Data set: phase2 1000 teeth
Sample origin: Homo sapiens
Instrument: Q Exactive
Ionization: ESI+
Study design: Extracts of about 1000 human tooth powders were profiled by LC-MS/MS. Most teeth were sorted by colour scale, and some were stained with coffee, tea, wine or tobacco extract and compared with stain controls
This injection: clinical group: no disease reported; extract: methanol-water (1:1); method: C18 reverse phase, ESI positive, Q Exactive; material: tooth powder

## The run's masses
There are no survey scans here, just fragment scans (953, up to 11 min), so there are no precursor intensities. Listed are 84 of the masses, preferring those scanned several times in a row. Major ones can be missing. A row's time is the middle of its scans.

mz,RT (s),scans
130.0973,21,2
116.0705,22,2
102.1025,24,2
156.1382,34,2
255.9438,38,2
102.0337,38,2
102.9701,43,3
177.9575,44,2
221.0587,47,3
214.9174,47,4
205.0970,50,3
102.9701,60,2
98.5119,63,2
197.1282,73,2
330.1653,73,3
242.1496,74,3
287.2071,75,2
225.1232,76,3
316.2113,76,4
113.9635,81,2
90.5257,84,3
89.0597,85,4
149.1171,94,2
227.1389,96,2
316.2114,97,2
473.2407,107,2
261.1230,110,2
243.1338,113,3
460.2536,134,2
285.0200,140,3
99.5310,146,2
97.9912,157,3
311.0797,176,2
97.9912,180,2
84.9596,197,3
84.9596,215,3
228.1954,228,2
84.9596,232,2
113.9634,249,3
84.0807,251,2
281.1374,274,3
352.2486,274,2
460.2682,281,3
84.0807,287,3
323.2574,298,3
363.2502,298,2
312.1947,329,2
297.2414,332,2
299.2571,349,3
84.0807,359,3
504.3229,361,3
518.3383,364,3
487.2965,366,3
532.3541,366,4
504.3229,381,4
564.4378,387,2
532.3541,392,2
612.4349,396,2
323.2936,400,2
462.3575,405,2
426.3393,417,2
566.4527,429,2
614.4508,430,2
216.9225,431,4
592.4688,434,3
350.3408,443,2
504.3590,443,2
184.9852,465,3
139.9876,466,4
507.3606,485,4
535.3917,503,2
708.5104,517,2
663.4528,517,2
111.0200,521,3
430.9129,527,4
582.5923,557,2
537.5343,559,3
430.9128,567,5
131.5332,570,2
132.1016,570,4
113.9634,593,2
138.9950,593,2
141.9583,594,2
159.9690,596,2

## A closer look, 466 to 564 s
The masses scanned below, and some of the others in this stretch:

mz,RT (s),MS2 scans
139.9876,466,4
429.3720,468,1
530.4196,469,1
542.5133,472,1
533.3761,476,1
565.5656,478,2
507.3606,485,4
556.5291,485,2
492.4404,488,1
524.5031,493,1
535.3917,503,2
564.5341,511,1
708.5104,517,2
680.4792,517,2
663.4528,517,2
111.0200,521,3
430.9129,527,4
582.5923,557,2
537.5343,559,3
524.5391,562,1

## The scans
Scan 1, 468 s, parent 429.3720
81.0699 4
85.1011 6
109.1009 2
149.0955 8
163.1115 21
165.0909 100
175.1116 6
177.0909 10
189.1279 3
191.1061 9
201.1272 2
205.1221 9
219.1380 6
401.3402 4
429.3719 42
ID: Composition C29H49O2+; not identified further. Likely class: Prenol lipids.
Peak assignments:
  m/z 85.1011 C6H13+
  m/z 149.0955 C10H13O+
  m/z 163.1115 C11H15O+
  m/z 165.0909 C10H13O2+
  m/z 175.1116 C12H15O+
  m/z 177.0909 C11H13O2+
  m/z 191.1061 C12H15O2+
  m/z 205.1221 C13H17O2+
  m/z 219.1380 C14H19O2+
  m/z 429.3719 C29H49O2+ (precursor)

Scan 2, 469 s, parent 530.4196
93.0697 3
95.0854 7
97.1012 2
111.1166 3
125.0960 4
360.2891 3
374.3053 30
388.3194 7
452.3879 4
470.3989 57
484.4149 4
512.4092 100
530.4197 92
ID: Ion C33H56NO4+, likely [M+H]+ of C33H55NO4; structure open.
Peak assignments:
  m/z 95.0854 C7H11+
  m/z 374.3053 C24H40NO2+
  m/z 388.3194 C25H42NO2+
  m/z 470.3989 C31H52NO2+ (C2H4O2 lost)
  m/z 484.4149 C32H54NO2+ (CH2O2 lost)
  m/z 512.4092 C33H54NO3+ (H2O lost)
  m/z 530.4197 C33H56NO4+ (precursor)

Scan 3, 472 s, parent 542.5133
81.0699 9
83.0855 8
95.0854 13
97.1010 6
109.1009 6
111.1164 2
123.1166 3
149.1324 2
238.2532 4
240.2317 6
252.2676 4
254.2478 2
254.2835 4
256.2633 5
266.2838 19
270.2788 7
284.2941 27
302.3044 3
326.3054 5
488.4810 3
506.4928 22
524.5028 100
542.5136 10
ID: Ion C33H68NO4+, likely [M+H]+ of C33H67NO4; structure open.
Peak assignments:
  m/z 81.0699 C6H9+
  m/z 83.0855 C6H11+
  m/z 95.0854 C7H11+
  m/z 97.1010 C7H13+
  m/z 109.1009 C8H13+
  m/z 240.2317 C15H30NO+
  m/z 252.2676 C17H34N+
  m/z 256.2633 C16H34NO+
  m/z 266.2838 C18H36N+
  m/z 270.2788 C17H36NO+
  m/z 284.2941 C18H38NO+
  m/z 326.3054 C20H40NO2+
  m/z 506.4928 C33H64NO2+ (2 H2O lost)
  m/z 524.5028 C33H66NO3+ (H2O lost)
  m/z 542.5136 C33H68NO4+ (precursor)

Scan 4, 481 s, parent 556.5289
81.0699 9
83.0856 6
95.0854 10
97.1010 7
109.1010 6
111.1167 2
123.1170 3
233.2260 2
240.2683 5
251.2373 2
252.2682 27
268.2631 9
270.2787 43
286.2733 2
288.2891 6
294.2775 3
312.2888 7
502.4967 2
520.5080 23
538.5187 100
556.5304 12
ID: Ion C34H70NO4+, likely [M+H]+ of C34H69NO4; structure open.
Peak assignments:
  m/z 81.0699 C6H9+
  m/z 83.0856 C6H11+
  m/z 95.0854 C7H11+
  m/z 97.1010 C7H13+
  m/z 109.1010 C8H13+
  m/z 240.2683 C16H34N+
  m/z 252.2682 C17H34N+
  m/z 268.2631 C17H34NO+
  m/z 270.2787 C17H36NO+
  m/z 288.2891 C17H38NO2+
  m/z 312.2888 C19H38NO2+
  m/z 520.5080 C34H66NO2+ (2 H2O lost)
  m/z 538.5187 C34H68NO3+ (H2O lost)
  m/z 556.5304 C34H70NO4+ (precursor)

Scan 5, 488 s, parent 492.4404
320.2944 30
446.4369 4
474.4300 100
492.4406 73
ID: Composition C31H58NO3+; not identified further.
Peak assignments:
  m/z 320.2944 C21H38NO+
  m/z 474.4300 C31H56NO2+ (H2O lost)
  m/z 492.4406 C31H58NO3+ (precursor)

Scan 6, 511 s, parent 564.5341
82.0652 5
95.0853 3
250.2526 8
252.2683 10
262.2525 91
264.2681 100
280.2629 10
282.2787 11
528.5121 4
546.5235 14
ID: Lipid: Cer 36:2;O2 (C36H69NO3, [M+H]+). Sum composition; the individual chains are not resolved.
Peak assignments:
  m/z 82.0652 C5H8N+
  m/z 250.2526 C17H32N+
  m/z 252.2683 C17H34N+
  m/z 262.2525 C18H32N+
  m/z 264.2681 C18H34N+
  m/z 280.2629 C18H34NO+
  m/z 282.2787 C18H36NO+
  m/z 528.5121 C36H66NO+ (2 H2O lost)
  m/z 546.5235 C36H68NO2+ (H2O lost)

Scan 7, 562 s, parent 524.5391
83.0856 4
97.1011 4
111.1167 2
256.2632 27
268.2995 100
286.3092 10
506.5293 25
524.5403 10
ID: Ion C34H70NO2+, likely [M+H]+ of C34H69NO2; structure open.
Peak assignments:
  m/z 256.2632 C16H34NO+
  m/z 268.2995 C18H38N+
  m/z 286.3092 C18H40NO+
  m/z 506.5293 C34H68NO+ (H2O lost)
  m/z 524.5403 C34H70NO2+ (precursor)

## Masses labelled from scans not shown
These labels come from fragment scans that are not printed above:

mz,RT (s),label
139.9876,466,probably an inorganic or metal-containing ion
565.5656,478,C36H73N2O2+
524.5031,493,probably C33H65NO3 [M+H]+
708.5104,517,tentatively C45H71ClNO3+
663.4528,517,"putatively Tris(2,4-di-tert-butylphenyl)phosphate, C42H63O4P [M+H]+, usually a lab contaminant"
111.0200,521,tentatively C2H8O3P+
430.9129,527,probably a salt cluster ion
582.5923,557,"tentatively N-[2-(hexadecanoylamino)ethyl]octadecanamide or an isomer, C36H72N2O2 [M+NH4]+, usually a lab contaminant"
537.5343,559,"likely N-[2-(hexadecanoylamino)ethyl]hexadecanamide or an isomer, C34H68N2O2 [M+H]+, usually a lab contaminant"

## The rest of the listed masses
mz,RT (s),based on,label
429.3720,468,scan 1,C29H49O2+
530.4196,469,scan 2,probably C33H55NO4 [M+H]+
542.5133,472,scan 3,probably C33H67NO4 [M+H]+
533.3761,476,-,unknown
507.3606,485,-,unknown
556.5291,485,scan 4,probably C34H69NO4 [M+H]+
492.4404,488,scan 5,C31H58NO3+
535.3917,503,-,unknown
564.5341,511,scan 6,"Cer 36:2;O2, C36H69NO3 [M+H]+"
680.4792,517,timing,"probably [M+NH4]+ of the molecule that gives 663.4528 (putatively Tris(2,4-di-tert-butylphenyl)phosphate), usually a lab contaminant"
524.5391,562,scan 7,probably C34H69NO2 [M+H]+

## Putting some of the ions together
- At 517 s, 2 masses probably come from one molecule, putatively Tris(2,4-di-tert-butylphenyl)phosphate (C42H63O4P), usually a lab contaminant: 663.4528 [M+H]+ and 680.4792 [M+NH4]+.